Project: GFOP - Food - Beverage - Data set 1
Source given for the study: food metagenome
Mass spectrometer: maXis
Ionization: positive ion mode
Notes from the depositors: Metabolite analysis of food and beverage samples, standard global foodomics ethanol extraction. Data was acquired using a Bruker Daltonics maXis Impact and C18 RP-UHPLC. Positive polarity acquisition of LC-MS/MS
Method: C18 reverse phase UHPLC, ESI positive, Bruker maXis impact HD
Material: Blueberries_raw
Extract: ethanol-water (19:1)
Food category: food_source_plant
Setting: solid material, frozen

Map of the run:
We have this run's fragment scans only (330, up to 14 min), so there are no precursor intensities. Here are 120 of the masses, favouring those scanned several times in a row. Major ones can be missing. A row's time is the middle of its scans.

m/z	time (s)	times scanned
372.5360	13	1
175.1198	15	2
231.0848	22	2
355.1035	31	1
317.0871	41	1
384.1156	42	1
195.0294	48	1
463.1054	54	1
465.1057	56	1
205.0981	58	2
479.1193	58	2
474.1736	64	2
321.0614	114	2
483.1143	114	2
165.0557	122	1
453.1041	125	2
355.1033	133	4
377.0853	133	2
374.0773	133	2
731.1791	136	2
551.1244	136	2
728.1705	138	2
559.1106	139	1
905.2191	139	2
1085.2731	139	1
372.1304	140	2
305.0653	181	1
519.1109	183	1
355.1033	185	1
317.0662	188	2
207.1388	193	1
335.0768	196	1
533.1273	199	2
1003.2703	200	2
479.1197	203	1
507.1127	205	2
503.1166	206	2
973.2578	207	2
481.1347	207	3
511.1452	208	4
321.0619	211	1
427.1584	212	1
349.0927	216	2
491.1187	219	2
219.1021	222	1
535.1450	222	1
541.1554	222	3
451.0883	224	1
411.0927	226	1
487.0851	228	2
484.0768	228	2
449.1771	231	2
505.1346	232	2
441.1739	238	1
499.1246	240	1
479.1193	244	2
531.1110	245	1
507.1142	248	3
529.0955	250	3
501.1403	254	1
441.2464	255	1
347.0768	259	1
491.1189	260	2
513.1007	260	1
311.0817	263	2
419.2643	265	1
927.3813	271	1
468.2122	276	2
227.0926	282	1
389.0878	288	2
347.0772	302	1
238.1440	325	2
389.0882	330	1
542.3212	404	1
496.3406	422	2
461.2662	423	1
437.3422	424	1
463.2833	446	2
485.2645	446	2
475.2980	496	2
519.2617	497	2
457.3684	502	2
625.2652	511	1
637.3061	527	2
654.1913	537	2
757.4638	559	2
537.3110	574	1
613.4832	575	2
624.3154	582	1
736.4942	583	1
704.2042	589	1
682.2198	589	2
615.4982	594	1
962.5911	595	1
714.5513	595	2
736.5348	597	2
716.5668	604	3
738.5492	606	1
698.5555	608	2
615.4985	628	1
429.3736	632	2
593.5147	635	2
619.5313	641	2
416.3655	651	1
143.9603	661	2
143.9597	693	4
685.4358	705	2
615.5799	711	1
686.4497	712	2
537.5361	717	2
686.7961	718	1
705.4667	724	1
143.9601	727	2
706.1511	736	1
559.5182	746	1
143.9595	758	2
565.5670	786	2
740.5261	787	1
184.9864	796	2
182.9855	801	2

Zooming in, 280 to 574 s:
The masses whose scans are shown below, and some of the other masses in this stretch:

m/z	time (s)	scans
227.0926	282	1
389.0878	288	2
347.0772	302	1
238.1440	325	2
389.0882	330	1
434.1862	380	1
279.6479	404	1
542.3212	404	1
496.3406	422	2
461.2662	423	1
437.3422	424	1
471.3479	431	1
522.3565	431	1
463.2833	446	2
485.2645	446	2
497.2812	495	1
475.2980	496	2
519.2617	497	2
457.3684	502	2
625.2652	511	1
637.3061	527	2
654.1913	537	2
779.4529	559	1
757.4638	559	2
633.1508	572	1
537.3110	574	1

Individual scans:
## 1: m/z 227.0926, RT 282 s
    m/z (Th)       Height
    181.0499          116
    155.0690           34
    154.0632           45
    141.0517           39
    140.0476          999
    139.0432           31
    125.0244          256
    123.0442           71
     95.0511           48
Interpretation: [M+H]+ of C11H14O5; best candidate, uncertain: ethyl 4-hydroxy-3,5-dimethoxybenzoate, CCOC(=O)c1cc(OC)c(O)c(OC)c1.
Peak assignments:
123.0442: C7H7O2+ (loss of C4H8O3)
125.0244: C6H5O3+ (loss of C5H10O2)
140.0476: C7H8O3+•
181.0499: C9H9O4+ (loss of C2H6O)
Possible structures for C11H14O5 [M+H]+ (probability):
ethyl 4-hydroxy-3,5-dimethoxybenzoate, CCOC(=O)c1cc(OC)c(O)c(OC)c1 (0.68)
COc1cc(C(=O)CCO)cc(OC)c1O (0.08)
something else (0.24)

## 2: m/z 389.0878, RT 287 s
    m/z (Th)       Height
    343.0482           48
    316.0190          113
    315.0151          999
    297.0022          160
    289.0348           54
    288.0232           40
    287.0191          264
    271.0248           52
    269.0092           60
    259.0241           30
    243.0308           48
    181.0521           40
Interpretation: Tentative formulas, best first: C17H17ClF3N2O3+ 0.28. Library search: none.

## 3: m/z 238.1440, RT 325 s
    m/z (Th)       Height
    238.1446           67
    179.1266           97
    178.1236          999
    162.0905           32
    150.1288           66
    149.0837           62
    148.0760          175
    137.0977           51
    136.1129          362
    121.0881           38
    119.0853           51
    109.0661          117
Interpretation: Ion C13H20NO3+, likely [M+H]+ of C13H19NO3; structure open.
Peak assignments:
109.0661: C7H9O+ (loss of C6H11NO2)
119.0853: C9H11+ (loss of C4H9NO3)
136.1129: C9H14N+ (loss of C4H6O3)
137.0977: C9H13O+ (loss of C4H7NO2)
148.0760: C9H10NO+ (loss of C4H10O2)
150.1288: C10H16N+ (loss of C3H4O3)
178.1236: C11H16NO+ (loss of C2H4O2)
238.1446: C13H20NO3+ precursor

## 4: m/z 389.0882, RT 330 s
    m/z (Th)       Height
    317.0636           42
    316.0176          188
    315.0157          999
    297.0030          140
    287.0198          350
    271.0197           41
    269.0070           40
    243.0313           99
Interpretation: Tentative formulas, best first: C17H17ClF3N2O3+ 0.18. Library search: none.

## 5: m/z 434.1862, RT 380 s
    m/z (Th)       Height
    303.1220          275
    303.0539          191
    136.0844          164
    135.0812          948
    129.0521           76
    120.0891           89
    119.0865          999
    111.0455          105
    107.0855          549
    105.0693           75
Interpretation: By mass alone: 119.0865 C9H11+, 111.0455 C6H7O2+, 107.0855 C8H11+. No formula scored well. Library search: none.

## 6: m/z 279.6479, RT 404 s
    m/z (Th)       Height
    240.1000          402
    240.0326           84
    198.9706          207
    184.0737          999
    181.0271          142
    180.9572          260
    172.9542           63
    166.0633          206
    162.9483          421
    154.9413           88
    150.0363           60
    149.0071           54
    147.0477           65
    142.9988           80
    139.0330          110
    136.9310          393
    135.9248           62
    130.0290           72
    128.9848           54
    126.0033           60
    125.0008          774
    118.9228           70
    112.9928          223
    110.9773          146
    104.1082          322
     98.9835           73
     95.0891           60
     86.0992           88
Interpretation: No formula scored well. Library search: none.

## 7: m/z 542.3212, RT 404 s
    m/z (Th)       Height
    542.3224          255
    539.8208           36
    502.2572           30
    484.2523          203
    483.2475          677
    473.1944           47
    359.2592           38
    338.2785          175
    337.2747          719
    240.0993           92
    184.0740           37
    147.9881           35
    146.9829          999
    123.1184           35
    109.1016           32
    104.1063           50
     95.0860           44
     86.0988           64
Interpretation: Ion C26H50NNaO7P+, likely [M+Na]+ of C26H50NO7P; structure open. Class: Glycerophospholipids.
Peak assignments:
95.0860: C7H11+
146.9829: C2H5NaO4P+
542.3224: C26H50NNaO7P+ precursor

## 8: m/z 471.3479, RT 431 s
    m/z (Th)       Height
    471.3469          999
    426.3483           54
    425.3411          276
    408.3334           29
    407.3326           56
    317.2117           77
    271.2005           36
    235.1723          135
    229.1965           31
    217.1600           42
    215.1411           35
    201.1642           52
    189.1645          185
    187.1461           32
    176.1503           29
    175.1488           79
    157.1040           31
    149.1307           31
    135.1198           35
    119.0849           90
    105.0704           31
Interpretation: [M+H]+ of C30H46O4; best candidate, uncertain: enoxolone, CC1(C(=O)O)CCC2(C)CCC3(C)C(=CC(=O)C4C5(C)CCC(O)C(C)(C)C5CCC43C)C2C1.
Peak assignments:
105.0704: C8H9+
175.1488: C13H19+
189.1645: C14H21+
201.1642: C15H21+
217.1600: C15H21O+
229.1965: C17H25+
317.2117: C20H29O3+ (loss of C10H18O)
407.3326: C29H43O+ (loss of CH2O2 + H2O)
425.3411: C29H45O2+ (loss of CH2O2)
471.3469: C30H47O4+ precursor
Possible structures for C30H46O4 [M+H]+ (probability):
enoxolone, CC1(C(=O)O)CCC2(C)CCC3(C)C(=CC(=O)C4C5(C)CCC(O)C(C)(C)C5CCC43C)C2C1 (0.57)
Obtusilin, CC1CCC2(C(=O)O)CCC3(C)C(=CC(=O)C4C5(C)CCC(O)C(C)(C)C5CCC43C)C2C1C (0.07)
CC1(C)CCC2(C(=O)O)CCC3(C)C(=CC(=O)C4C5(C)CCC(O)C(C)(C)C5CCC43C)C2C1 (0.05)
something else (0.31)

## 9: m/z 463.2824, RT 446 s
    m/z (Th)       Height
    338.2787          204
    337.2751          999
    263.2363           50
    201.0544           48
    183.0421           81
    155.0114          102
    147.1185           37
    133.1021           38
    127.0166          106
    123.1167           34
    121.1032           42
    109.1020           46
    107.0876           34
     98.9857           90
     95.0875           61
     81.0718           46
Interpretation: [M+H]+ of C23H43O7P; a weak lead is CCCCCC=CCC=CCCCCCCCC(=O)OCC(O)COP(=O)(O)OCC or something close to it. Class: Glycerophospholipids.
Peak assignments:
98.9857: H4O4P+
109.1020: C8H13+
127.0166: C2H8O4P+
155.0114: C3H8O5P+
183.0421: C5H12O5P+
201.0544: C5H14O6P+
337.2751: C21H37O3+ (loss of C2H7O4P)
Possible structures for C23H43O7P [M+H]+ (probability):
CCCCCC=CCC=CCCCCCCCC(=O)OCC(O)COP(=O)(O)OCC (0.41)
CCCCCC=CCC=CCCCCCCCC(=O)OC(CO)COP(=O)(O)OCC (in silico) (0.05)
something else (0.54)

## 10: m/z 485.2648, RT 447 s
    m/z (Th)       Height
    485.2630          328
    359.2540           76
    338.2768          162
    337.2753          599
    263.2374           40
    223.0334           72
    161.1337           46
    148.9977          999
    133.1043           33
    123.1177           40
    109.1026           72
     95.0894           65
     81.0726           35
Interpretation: Comes out with scan 9, and together they fit one molecule, C23H43O7P, as [M+H]+ there and [M+Na]+ here. [M+Na]+ of C23H43O7P; a weak lead is CCCCCC=CCC=CCCCCCCCC(=O)OCC(O)COP(=O)(O)OCC or something close to it. Class: Glycerophospholipids.
Peak assignments:
109.1026: C8H13+
123.1177: C9H15+
148.9977: C2H7NaO4P+
161.1337: C12H17+
485.2630: C23H43NaO7P+ precursor
Possible structures for C23H43O7P [M+Na]+ (probability):
CCCCCC=CCC=CCCCCCCCC(=O)OCC(O)COP(=O)(O)OCC (0.35)
CCCCCC=CCC=CCCCCCCCC(=O)OCC(O)COP(=O)(OC)OC (in silico) (0.07)
something else (0.58)

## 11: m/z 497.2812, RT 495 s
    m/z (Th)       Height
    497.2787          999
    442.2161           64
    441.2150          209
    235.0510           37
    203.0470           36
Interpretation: Composition C28H43NaO4P+; not identified further. Another ion of the same compound would help confirm this.

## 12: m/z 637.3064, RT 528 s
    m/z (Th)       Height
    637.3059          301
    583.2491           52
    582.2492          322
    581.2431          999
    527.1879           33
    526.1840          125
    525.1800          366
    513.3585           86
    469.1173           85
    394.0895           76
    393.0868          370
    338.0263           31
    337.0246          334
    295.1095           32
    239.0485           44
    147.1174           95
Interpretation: Best ion formula, uncertain: C33H51O8P2+.
Peak assignments:
147.1174: C11H15+
239.0485: C11H12O4P+
337.0246: C11H15O8P2+
393.0868: C15H23O8P2+
469.1173: C21H27O8P2+ (loss of C12H24)
513.3585: C32H49O5+ (loss of CH2O3P2)
525.1800: C25H35O8P2+ (loss of C8H16)
581.2431: C29H43O8P2+ (loss of C4H8)
637.3059: C33H51O8P2+ precursor
Possible structures for C33H50O8P2 [M+H]+ (probability):
CC(C)(C)c1ccc(OP2(=O)OCC3(CO2)COP(=O)(Oc2ccc(C(C)(C)C)cc2C(C)(C)C)OC3)c(C(C)(C)C)c1 (0.47)
something else (0.53)

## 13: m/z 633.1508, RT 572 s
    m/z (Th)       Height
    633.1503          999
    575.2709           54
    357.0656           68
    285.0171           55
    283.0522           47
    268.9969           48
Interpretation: Reads as siloxane background ion. A better scan would help confirm this.

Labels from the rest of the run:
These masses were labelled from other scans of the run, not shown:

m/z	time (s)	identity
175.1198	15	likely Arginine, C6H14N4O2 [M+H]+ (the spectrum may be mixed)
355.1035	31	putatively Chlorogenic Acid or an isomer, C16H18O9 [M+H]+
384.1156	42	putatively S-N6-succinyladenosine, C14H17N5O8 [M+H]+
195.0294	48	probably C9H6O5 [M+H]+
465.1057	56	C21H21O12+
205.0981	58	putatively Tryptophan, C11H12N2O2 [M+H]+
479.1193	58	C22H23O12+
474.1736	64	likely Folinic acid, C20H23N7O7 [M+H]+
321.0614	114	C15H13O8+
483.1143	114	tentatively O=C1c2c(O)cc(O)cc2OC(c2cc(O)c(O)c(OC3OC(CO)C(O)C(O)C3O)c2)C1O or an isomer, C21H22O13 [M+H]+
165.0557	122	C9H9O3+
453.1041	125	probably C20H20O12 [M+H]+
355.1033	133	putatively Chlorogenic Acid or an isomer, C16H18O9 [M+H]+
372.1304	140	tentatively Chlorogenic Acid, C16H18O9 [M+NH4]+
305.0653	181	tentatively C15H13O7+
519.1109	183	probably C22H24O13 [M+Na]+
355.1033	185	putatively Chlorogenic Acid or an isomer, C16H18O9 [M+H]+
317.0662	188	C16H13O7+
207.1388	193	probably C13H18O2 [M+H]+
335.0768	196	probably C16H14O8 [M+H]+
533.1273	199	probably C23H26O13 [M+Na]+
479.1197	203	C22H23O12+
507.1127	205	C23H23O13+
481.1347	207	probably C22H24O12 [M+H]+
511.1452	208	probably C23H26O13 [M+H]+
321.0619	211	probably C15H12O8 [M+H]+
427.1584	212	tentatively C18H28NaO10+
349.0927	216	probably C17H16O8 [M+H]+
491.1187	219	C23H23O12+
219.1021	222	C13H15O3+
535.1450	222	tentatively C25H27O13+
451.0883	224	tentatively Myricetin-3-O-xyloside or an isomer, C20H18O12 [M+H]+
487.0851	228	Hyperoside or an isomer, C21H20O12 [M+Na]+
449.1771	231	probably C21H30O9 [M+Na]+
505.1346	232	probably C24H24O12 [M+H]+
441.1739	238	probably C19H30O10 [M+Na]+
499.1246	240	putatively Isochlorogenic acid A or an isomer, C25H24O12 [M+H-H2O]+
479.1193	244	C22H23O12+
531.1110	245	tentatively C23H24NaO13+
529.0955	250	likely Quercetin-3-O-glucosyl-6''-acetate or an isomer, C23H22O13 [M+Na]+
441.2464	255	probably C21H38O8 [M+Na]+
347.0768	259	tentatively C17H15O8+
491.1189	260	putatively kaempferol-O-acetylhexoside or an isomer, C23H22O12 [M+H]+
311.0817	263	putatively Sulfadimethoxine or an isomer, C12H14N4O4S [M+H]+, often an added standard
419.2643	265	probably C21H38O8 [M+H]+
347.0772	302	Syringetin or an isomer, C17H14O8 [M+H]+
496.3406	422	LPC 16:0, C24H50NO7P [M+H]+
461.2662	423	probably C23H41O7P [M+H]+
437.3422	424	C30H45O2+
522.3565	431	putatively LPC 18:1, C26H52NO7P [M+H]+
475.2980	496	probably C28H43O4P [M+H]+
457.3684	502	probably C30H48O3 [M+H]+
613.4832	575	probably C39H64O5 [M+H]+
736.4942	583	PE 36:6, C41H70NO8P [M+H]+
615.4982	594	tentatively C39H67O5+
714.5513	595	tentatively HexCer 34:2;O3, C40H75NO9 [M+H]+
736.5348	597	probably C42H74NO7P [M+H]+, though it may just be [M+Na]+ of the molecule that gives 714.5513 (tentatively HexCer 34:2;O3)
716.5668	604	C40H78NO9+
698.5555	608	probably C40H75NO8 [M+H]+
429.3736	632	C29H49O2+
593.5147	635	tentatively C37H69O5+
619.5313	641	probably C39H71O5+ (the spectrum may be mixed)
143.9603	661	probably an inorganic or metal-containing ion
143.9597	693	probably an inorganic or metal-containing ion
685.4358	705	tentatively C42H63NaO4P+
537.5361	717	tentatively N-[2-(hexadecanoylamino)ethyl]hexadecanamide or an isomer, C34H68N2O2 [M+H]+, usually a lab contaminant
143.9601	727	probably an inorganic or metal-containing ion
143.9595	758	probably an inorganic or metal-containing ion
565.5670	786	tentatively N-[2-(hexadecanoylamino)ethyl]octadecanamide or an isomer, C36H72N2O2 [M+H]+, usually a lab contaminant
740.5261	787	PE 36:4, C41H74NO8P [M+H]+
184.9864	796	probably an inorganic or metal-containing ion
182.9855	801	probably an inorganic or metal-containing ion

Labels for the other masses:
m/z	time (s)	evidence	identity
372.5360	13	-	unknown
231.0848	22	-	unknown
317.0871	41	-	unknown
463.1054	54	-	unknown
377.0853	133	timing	probably [M+Na]+ of the molecule that gives 355.1033 (putatively Chlorogenic Acid or an isomer)
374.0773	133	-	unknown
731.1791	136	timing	probably [2M+Na]+ of the molecule that gives 355.1033 (putatively Chlorogenic Acid or an isomer)
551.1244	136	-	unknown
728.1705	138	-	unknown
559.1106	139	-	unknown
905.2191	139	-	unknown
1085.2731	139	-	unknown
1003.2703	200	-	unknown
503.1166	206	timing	probably [M+Na]+ of the molecule that gives 481.1347 (C22H24O12)
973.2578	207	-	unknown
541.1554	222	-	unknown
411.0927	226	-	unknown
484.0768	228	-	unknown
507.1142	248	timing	probably [M+H]+ of the molecule that gives 529.0955 (likely Quercetin-3-O-glucosyl-6''-acetate or an isomer)
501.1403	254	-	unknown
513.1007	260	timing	probably [M+Na]+ of the molecule that gives 491.1189 (putatively kaempferol-O-acetylhexoside or an isomer)
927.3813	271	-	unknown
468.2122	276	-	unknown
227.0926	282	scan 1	tentatively ethyl 4-hydroxy-3,5-dimethoxybenzoate, C11H14O5 [M+H]+
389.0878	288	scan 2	unknown
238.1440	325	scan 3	probably C13H19NO3 [M+H]+
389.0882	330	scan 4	unknown
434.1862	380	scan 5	unknown
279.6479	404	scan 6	unknown
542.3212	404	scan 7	probably C26H50NO7P [M+Na]+
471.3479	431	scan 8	tentatively enoxolone, C30H46O4 [M+H]+
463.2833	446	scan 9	tentatively CCCCCC=CCC=CCCCCCCCC(=O)OCC(O)COP(=O)(O)OCC or an isomer, C23H43O7P [M+H]+
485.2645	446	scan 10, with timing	probably [M+Na]+ of the molecule that gives 463.2833 (tentatively CCCCCC=CCC=CCCCCCCCC(=O)OCC(O)COP(=O)(O)OCC or an isomer)
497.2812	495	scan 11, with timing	probably [M+Na]+ of the molecule that gives 475.2980 (C28H43O4P)
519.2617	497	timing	probably [M+2Na-H]+ of the molecule that gives 475.2980 (C28H43O4P)
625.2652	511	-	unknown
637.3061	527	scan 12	tentatively C33H51O8P2+
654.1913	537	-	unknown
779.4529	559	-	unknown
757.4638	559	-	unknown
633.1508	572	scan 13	probably a siloxane background ion
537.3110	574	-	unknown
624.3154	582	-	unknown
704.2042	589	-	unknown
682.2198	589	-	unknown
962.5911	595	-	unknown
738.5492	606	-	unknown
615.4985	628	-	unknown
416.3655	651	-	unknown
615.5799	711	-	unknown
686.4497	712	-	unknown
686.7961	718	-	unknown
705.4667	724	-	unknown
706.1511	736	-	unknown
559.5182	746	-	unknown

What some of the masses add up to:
- At 133 s, 3 masses probably come from one molecule, putatively Chlorogenic Acid or an isomer (C16H18O9): 355.1033 [M+H]+, 377.0853 [M+Na]+ and 731.1791 [2M+Na]+.
- At 207 s, 2 masses probably come from one molecule, C22H24O12: 481.1347 [M+H]+ and 503.1166 [M+Na]+.
- At 250 s, 2 masses probably come from one molecule, likely Quercetin-3-O-glucosyl-6''-acetate or an isomer (C23H22O13): 529.0955 [M+Na]+ and 507.1142 [M+H]+.
- At 260 s, 2 masses probably come from one molecule, putatively kaempferol-O-acetylhexoside or an isomer (C23H22O12): 491.1189 [M+H]+ and 513.1007 [M+Na]+.
- At 446 s, 2 masses probably come from one molecule, tentatively CCCCCC=CCC=CCCCCCCCC(=O)OCC(O)COP(=O)(O)OCC or an isomer (C23H43O7P): 463.2833 [M+H]+ and 485.2645 [M+Na]+.
- At 496 s, 3 masses probably come from one molecule, C28H43O4P: 475.2980 [M+H]+, 497.2812 [M+Na]+ and 519.2617 [M+2Na-H]+.